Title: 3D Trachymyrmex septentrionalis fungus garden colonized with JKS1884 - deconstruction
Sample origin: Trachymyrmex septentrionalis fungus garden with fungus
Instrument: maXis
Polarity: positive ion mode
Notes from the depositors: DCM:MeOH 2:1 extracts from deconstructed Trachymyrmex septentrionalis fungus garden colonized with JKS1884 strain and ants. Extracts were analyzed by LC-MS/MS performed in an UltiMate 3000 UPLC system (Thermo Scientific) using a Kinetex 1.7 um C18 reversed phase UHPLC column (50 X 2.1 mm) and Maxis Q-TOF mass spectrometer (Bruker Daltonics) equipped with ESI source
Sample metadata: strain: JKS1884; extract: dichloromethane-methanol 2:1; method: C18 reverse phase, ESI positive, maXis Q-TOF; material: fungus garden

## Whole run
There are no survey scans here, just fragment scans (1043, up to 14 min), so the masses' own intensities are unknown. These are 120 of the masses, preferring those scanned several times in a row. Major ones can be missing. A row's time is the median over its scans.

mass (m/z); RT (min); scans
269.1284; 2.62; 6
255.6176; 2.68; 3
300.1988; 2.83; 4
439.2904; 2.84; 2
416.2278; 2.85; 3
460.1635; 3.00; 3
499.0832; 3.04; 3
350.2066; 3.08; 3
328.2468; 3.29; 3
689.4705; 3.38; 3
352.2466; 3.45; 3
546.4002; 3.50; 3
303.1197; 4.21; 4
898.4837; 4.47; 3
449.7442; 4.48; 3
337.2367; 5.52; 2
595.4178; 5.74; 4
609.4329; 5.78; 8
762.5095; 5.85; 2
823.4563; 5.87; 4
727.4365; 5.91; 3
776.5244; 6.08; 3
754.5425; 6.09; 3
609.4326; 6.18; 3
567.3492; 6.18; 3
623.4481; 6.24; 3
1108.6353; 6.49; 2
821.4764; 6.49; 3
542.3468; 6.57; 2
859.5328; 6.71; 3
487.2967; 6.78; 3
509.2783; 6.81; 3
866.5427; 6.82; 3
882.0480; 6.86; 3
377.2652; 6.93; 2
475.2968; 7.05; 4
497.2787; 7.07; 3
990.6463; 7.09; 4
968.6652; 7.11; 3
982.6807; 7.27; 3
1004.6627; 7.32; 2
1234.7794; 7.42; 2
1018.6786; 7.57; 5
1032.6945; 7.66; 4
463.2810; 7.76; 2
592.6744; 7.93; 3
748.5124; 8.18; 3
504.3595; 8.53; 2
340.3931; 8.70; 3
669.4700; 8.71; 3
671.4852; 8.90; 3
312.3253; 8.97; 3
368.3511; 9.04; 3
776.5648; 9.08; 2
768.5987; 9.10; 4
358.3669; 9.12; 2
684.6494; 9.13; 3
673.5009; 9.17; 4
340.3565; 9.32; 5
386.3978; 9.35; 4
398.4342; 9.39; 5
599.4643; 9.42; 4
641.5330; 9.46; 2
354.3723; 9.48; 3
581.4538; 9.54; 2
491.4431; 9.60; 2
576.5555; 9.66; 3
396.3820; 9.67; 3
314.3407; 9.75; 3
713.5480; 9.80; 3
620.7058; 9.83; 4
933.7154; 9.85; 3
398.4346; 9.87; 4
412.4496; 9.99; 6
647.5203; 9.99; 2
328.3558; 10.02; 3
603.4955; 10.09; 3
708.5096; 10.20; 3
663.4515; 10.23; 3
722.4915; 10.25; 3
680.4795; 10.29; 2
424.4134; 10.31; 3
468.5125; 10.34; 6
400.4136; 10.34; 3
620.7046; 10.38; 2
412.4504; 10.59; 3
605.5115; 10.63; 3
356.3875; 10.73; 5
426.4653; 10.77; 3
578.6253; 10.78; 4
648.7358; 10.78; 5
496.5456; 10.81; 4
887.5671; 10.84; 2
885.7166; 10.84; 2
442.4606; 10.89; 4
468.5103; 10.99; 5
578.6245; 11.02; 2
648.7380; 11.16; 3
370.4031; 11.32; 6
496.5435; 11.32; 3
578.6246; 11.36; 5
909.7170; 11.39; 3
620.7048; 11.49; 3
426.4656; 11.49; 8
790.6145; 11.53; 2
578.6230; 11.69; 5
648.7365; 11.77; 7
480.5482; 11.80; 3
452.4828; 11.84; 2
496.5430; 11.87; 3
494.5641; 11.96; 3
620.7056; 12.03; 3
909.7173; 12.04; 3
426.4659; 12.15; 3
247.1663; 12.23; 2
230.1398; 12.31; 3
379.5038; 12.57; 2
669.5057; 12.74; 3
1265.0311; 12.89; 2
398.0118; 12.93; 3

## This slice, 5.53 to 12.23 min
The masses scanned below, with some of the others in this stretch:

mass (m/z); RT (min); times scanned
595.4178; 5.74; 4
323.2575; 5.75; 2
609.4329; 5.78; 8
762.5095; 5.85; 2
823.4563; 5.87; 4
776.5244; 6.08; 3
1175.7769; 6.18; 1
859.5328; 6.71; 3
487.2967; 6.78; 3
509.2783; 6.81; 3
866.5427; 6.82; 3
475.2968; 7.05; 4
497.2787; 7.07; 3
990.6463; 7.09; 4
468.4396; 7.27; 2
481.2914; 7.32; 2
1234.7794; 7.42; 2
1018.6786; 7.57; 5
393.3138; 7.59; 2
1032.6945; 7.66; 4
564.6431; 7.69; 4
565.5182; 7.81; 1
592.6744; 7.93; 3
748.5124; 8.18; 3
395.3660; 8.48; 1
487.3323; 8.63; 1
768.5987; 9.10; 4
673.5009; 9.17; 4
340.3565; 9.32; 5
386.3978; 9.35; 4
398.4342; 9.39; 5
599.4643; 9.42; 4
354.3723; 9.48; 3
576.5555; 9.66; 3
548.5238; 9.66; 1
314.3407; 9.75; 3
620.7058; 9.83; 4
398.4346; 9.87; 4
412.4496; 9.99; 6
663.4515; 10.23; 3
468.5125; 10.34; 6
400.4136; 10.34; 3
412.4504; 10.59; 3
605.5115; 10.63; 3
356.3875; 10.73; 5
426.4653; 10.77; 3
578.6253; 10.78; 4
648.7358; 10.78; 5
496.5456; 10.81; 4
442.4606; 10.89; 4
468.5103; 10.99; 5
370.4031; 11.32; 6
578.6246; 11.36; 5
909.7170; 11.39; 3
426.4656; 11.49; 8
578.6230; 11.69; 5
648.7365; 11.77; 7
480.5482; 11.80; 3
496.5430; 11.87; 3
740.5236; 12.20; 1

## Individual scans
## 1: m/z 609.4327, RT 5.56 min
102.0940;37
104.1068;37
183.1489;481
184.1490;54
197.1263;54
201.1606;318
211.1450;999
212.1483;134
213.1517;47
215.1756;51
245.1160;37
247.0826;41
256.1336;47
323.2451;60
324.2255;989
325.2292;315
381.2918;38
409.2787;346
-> Likely formula C31H56N6O6 ([M+H]+, ion C31H57N6O6+).
Fragment ions: 183.1489: C10H19N2O+; 201.1606: C10H21N2O2+; 211.1450: C11H19N2O2+; 215.1756: C11H23N2O2+; 247.0826: C11H11N4O3+; 256.1336: C16H18NO2+; 324.2255: C12H30N5O5+; 409.2787: C16H37N6O6+
Structure candidates for C31H56N6O6 [M+H]+, most likely first: 12% CCC(C)C(NC(=O)C1CCCN1)C(=O)NC(CC(C)C)C(=O)NC(C)(C)C(=O)N1CCCC1C(=O)NC(CO)C(C)C; 88% something else

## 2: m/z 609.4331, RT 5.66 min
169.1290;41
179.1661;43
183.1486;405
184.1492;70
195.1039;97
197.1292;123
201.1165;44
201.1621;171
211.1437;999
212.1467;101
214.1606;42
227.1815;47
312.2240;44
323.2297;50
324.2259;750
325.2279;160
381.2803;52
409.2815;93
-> Likely formula C31H56N6O6 ([M+H]+, ion C31H57N6O6+).
Fragment ions: 183.1486: C10H19N2O+; 197.1292: C10H17N2O2+; 211.1437: C11H19N2O2+; 214.1606: C15H20N+; 312.2240: C11H30N5O5+; 323.2297: C13H31N4O5+; 409.2815: C21H37N4O4+
Structure candidates for C31H56N6O6 [M+H]+, most likely first: 12% CCC(C)C(NC(=O)C1CCCN1)C(=O)NC(CC(C)C)C(=O)NC(C)(C)C(=O)N1CCCC1C(=O)NC(CO)C(C)C; 88% something else

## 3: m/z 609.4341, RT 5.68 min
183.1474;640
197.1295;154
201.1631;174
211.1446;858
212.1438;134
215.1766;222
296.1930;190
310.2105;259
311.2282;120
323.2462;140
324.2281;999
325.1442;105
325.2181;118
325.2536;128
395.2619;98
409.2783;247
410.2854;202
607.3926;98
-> Likely formula C31H56N6O6 ([M+H]+, ion C31H57N6O6+).
Fragment ions: 197.1295: C10H17N2O2+; 201.1631: C15H21+; 211.1446: C11H19N2O2+; 212.1438: C15H18N+; 215.1766: C11H23N2O2+; 296.1930: C10H26N5O5+; 311.2282: C12H31N4O5+; 324.2281: C17H30N3O3+; 325.2536: C23H33O+; 395.2619: C15H35N6O6+; 409.2783: C16H37N6O6+
Structure candidates for C31H56N6O6 [M+H]+, most likely first: 12% CCC(C)C(NC(=O)C1CCCN1)C(=O)NC(CC(C)C)C(=O)NC(C)(C)C(=O)N1CCCC1C(=O)NC(CO)C(C)C; 88% something else

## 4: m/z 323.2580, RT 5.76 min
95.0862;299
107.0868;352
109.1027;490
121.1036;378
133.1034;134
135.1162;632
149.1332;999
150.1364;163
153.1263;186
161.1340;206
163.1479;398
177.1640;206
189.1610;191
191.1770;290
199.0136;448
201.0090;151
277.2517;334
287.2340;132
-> Best ion formula, uncertain: C20H35O3+. This scan alone may not settle the call.

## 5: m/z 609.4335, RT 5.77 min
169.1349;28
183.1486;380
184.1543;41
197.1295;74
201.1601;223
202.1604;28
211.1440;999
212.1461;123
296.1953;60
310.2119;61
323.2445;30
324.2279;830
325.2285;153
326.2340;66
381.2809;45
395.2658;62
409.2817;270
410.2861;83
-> Likely formula C31H56N6O6 ([M+H]+, ion C31H57N6O6+).
Fragment ions: 183.1486: C10H19N2O+; 197.1295: C10H17N2O2+; 201.1601: C10H21N2O2+; 211.1440: C11H19N2O2+; 324.2279: C17H30N3O3+; 381.2809: C15H37N6O5+; 395.2658: C20H35N4O4+; 409.2817: C21H37N4O4+
Structure candidates for C31H56N6O6 [M+H]+, most likely first: 13% CCC(C)C(NC(=O)C1CCCN1)C(=O)NC(CC(C)C)C(=O)NC(C)(C)C(=O)N1CCCC1C(=O)NC(CO)C(C)C; 87% something else

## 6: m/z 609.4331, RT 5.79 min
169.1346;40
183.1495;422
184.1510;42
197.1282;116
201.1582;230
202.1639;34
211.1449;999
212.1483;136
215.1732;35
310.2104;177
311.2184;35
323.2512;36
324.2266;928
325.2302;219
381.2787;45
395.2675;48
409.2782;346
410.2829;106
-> Likely formula C31H56N6O6 ([M+H]+, ion C31H57N6O6+).
Fragment ions: 169.1346: C9H17N2O+; 183.1495: C10H19N2O+; 197.1282: C10H17N2O2+; 211.1449: C11H19N2O2+; 409.2782: C16H37N6O6+
Structure candidates for C31H56N6O6 [M+H]+, most likely first: 13% CCC(C)C(NC(=O)C1CCCN1)C(=O)NC(CC(C)C)C(=O)NC(C)(C)C(=O)N1CCCC1C(=O)NC(CO)C(C)C; 87% something else

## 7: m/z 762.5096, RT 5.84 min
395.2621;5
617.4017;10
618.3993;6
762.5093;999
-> Likely formula C37H69N7O8 ([M+Na]+, ion C37H69N7NaO8+). Another ion of the same compound would help confirm this.

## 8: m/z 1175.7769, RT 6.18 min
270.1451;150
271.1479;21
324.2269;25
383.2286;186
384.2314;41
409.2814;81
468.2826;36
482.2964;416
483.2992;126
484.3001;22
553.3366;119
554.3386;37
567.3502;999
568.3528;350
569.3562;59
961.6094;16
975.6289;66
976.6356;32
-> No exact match. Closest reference: Trichodermide D, CCC(C)C(NC(=O)C(CCC(N)=O)NC(=O)C(C)(C)NC(C)=O)C(=O)NC(C(=O)NC(C)(C)C(=O)N1CCCC1C(=O)NC(C(=O)NC(CC(C)C)C(=O)NC(C)(C)C(=O)N1CCCC1C(=O)NC(CO)C(C)C)C(C)CC)C(C)C ([M+H]+ 1161.7606), shifted by +14.0157 (+CH2). That gives C58H102N12O13 ([M+H]+). Reads as one more CH2 (methylated form or homolog).

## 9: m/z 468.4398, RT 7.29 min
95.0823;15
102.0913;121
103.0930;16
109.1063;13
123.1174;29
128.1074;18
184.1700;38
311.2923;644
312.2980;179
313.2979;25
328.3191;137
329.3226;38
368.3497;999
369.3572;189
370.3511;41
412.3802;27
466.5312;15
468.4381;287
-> Best ion formula, uncertain: C29H58NO3+. The call may need more than this one scan.

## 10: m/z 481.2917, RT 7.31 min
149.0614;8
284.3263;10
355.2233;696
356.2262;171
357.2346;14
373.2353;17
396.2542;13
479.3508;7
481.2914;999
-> Likely formula C28H42O5 ([M+Na]+, ion C28H42NaO5+). Likely class: Prenol lipids.
Fragment ions: 355.2233: C21H32NaO3+ (C7H10O2 lost); 481.2914: precursor

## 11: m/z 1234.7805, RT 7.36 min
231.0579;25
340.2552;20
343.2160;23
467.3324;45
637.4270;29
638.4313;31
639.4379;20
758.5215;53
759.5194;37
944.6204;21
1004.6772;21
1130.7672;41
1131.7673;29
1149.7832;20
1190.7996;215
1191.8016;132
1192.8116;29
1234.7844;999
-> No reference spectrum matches. No confident formula. Losses from the precursor: CO2 to 1190.7996.

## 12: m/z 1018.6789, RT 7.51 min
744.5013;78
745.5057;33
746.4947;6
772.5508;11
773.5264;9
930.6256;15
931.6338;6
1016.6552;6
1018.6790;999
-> [M+H-H2O]+ of C53H93N7O13; probably Surfactin C, CC(C)CCCCCCCCCC1CC(O)=NC(CCC(=O)O)C(O)=NC(CC(C)C)C(O)=NC(CC(C)C)C(O)=NC(C(C)C)C(O)=NC(CC(=O)O)C(O)=NC(CC(C)C)C(O)=NC(CC(C)C)C(=O)O1 or a near isomer. This scan alone may not settle the call.
Fragment ions: 772.5508: C44H74N3O8+; 773.5264: C39H73N4O11+; 930.6256: C49H84N7O10+ (C4H8O2 lost); 931.6338: C51H87N4O11+ (C2H5N3O lost); 1018.6790: precursor
Structure candidates for C53H93N7O13 [M+H-H2O]+, most likely first: 21% Surfactin C, CC(C)CCCCCCCCCC1CC(O)=NC(CCC(=O)O)C(O)=NC(CC(C)C)C(O)=NC(CC(C)C)C(O)=NC(C(C)C)C(O)=NC(CC(=O)O)C(O)=NC(CC(C)C)C(O)=NC(CC(C)C)C(=O)O1; 79% something else

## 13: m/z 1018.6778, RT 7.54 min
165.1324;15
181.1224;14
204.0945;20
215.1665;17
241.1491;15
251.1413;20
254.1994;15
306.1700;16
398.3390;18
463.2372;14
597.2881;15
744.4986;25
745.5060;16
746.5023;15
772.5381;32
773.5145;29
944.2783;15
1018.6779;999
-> The ion is C53H92N7O12+. This scan alone may not settle the call.
Fragment ions: 181.1224: C11H17O2+; 204.0945: C16H12+•; 215.1665: C15H21N+•; 251.1413: C16H17N3+•; 306.1700: C17H24NO4+; 398.3390: C22H44N3O3+; 597.2881: C26H41N6O10+; 744.4986: C38H70N3O11+; 745.5060: C36H69N6O10+; 1018.6779: precursor

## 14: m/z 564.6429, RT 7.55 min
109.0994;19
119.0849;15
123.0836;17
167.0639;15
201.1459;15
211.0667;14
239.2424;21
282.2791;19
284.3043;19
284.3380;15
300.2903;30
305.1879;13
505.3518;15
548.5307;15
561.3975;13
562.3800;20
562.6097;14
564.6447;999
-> Best ion formula, uncertain: C39H82N+.

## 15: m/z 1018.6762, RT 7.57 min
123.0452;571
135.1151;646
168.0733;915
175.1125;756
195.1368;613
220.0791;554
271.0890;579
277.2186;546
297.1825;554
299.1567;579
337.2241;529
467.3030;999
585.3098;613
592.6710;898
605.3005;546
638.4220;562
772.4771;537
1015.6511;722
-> [M+H-H2O]+ of C53H93N7O13; probably Surfactin C, CC(C)CCCCCCCCCC1CC(O)=NC(CCC(=O)O)C(O)=NC(CC(C)C)C(O)=NC(CC(C)C)C(O)=NC(C(C)C)C(O)=NC(CC(=O)O)C(O)=NC(CC(C)C)C(O)=NC(CC(C)C)C(=O)O1 or a near isomer. This scan alone may not settle the call.
Fragment ions: 123.0452: C7H7O2+; 175.1125: C12H15O+; 195.1368: C10H17N3O+•; 271.0890: C6H15N4O8+; 299.1567: C9H23N4O7+; 605.3005: C26H45N4O12+; 772.4771: C42H66N3O10+
Structure candidates for C53H93N7O13 [M+H-H2O]+, most likely first: 11% Surfactin C, CC(C)CCCCCCCCCC1CC(O)=NC(CCC(=O)O)C(O)=NC(CC(C)C)C(O)=NC(CC(C)C)C(O)=NC(C(C)C)C(O)=NC(CC(=O)O)C(O)=NC(CC(C)C)C(O)=NC(CC(C)C)C(=O)O1; 89% something else

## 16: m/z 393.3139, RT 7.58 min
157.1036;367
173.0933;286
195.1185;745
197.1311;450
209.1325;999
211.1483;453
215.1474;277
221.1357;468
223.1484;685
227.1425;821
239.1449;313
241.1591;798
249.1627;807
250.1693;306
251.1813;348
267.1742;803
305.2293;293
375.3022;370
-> Best ion formula, uncertain: C28H41O+. Another ion of the same compound would help confirm this.

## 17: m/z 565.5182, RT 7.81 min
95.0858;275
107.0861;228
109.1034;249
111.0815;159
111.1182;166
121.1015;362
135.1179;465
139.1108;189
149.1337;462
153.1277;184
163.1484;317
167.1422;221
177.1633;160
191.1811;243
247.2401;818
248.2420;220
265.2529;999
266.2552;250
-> The ion is C36H69O4+. Likely class: Fatty Acyls.
Fragment ions: 95.0858: C7H11+; 107.0861: C8H11+; 111.0815: C7H11O+; 121.1015: C9H13+; 135.1179: C10H15+; 149.1337: C11H17+; 153.1277: C10H17O+; 163.1484: C12H19+; 177.1633: C13H21+; 265.2529: C18H33O+

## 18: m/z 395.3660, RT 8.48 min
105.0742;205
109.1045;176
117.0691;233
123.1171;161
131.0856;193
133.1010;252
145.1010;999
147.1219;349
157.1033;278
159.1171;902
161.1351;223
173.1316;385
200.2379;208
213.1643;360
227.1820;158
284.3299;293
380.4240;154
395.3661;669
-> The ion is C29H47+. Likely class: Steroids and steroid derivatives.
Fragment ions: 117.0691: C9H9+; 123.1171: C9H15+; 131.0856: C10H11+; 133.1010: C10H13+; 145.1010: C11H13+; 159.1171: C12H15+; 213.1643: C16H21+ (C13H26 lost); 395.3661: precursor

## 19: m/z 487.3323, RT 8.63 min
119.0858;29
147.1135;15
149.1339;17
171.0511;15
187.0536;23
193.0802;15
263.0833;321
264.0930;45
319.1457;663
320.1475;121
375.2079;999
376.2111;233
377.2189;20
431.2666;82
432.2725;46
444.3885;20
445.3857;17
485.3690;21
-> Likely formula C30H47O3P ([M+H]+, ion C30H48O3P+). Likely class: Benzene and substituted derivatives.
Fragment ions: 263.0833: C14H16O3P+; 319.1457: C18H24O3P+ (C12H24 lost); 375.2079: C22H32O3P+ (C8H16 lost)
Structure candidates for C30H47O3P [M+H]+, most likely first: 8% CCP(=O)(Oc1ccc(C(C)(C)C)cc1C(C)(C)C)Oc1ccc(C(C)(C)C)cc1C(C)(C)C (in silico); 6% bis(2,4-ditert-butyl-6-methylphenyl) hydrogen phosphite, Cc1cc(C(C)(C)C)cc(C(C)(C)C)c1OP(O)Oc1c(C)cc(C(C)(C)C)cc1C(C)(C)C; 4% bis(2,4-ditert-butylphenyl) ethyl phosphite, CCOP(Oc1ccc(C(C)(C)C)cc1C(C)(C)C)Oc1ccc(C(C)(C)C)cc1C(C)(C)C; 4% bis(2,6-ditert-butyl-4-methylphenyl) hydrogen phosphite, Cc1cc(C(C)(C)C)c(OP(O)Oc2c(C(C)(C)C)cc(C)cc2C(C)(C)C)c(C(C)(C)C)c1; 78% something else

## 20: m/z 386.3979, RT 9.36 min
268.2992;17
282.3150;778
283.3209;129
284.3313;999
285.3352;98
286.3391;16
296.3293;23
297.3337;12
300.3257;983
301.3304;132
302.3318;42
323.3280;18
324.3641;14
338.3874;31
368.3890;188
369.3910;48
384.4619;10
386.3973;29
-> Likely formula C24H51NO2 ([M+H]+, ion C24H52NO2+).
Fragment ions: 282.3150: C19H40N+ (C5H12O2 lost); 284.3313: C19H42N+ (C5H10O2 lost); 300.3257: C19H42NO+ (C5H10O lost); 368.3890: C24H50NO+ (H2O lost); 386.3973: precursor

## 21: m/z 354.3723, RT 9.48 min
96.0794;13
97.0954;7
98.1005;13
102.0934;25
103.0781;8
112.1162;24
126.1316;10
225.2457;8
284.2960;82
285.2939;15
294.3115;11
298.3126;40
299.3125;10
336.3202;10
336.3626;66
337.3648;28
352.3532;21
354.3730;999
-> The ion is C23H48NO+.
Fragment ions: 284.2960: C18H38NO+ (C5H10 lost); 298.3126: C19H40NO+ (C4H8 lost); 336.3626: C23H46N+ (H2O lost); 354.3730: precursor

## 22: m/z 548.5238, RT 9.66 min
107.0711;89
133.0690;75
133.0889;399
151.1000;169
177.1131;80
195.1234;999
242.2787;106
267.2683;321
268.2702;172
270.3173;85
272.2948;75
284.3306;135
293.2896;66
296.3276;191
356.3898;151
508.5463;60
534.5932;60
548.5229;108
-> Likely formula C32H66O5 ([M+NH4]+, ion C32H70NO5+).
Fragment ions: 107.0711: C4H11O3+; 195.1234: C8H19O5+; 267.2683: C18H35O+; 270.3173: C18H40N+; 272.2948: C17H38NO+; 284.3306: C19H42N+; 356.3898: C23H50NO+ (C9H20O4 lost); 548.5229: precursor
Structure candidates for C32H66O5 [M+NH4]+, most likely first: 38% 1-[2-[2-[2-(2-dodecoxyethoxy)ethoxy]ethoxy]ethoxy]dodecane, CCCCCCCCCCCCOCCOCCOCCOCCOCCCCCCCCCCCC; 62% something else

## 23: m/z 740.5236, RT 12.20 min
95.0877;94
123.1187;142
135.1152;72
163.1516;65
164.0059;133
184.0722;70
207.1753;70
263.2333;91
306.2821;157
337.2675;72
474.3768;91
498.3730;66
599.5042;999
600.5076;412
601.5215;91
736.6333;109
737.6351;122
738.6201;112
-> The ion is C41H75NO8P+. This scan alone may not settle the call.

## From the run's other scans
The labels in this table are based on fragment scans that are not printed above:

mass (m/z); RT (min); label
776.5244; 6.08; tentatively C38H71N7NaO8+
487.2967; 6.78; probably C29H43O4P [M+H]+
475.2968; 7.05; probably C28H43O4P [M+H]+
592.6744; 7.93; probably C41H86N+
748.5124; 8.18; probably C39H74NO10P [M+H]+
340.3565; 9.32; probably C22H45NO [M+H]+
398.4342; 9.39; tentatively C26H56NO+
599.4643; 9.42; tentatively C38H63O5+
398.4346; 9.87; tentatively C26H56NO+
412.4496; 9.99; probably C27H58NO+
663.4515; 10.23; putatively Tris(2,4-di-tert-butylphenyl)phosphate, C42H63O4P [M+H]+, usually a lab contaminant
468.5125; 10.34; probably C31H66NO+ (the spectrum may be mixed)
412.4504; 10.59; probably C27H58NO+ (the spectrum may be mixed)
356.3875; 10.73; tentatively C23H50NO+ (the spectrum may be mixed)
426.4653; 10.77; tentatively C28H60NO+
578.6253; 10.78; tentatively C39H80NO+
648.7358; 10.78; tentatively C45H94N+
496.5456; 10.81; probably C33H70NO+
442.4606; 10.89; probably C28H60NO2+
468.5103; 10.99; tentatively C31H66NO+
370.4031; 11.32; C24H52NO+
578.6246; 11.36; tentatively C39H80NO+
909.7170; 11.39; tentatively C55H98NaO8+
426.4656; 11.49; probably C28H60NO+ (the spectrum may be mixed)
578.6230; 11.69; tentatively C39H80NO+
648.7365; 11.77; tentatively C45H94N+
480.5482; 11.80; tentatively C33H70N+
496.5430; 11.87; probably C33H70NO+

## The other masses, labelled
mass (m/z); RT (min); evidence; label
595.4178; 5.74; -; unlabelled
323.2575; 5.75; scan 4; tentatively C20H35O3+
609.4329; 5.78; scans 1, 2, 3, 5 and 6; probably C31H56N6O6 [M+H]+
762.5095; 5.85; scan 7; probably C37H69N7O8 [M+Na]+
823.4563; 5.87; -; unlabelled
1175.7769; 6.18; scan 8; probably C58H102N12O13 [M+H]+
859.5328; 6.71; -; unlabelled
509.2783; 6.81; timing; probably [M+Na]+ of the molecule that gives 487.2967 (C29H43O4P)
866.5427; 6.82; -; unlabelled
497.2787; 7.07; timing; probably [M+Na]+ of the molecule that gives 475.2968 (C28H43O4P)
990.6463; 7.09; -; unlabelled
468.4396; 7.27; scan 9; tentatively C29H58NO3+
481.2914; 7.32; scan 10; probably C28H42O5 [M+Na]+
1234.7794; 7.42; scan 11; unlabelled
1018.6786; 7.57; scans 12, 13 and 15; likely Surfactin C or an isomer, C53H93N7O13 [M+H-H2O]+
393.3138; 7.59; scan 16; tentatively C28H41O+
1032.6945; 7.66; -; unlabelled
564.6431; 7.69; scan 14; tentatively C39H82N+
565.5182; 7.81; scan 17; C36H69O4+
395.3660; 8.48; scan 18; C29H47+
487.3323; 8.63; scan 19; probably C30H47O3P [M+H]+
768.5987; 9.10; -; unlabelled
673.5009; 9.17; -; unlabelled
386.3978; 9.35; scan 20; probably C24H51NO2 [M+H]+
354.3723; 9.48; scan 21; C23H48NO+
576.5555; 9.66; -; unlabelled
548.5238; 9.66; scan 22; probably C32H66O5 [M+NH4]+
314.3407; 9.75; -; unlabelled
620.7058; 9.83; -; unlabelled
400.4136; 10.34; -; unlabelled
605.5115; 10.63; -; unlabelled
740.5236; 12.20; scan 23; probably C41H75NO8P+

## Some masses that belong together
- At 6.78 min, 2 masses probably come from one molecule, C29H43O4P: 487.2967 [M+H]+ and 509.2783 [M+Na]+.
- At 7.05 min, 2 masses probably come from one molecule, C28H43O4P: 475.2968 [M+H]+ and 497.2787 [M+Na]+.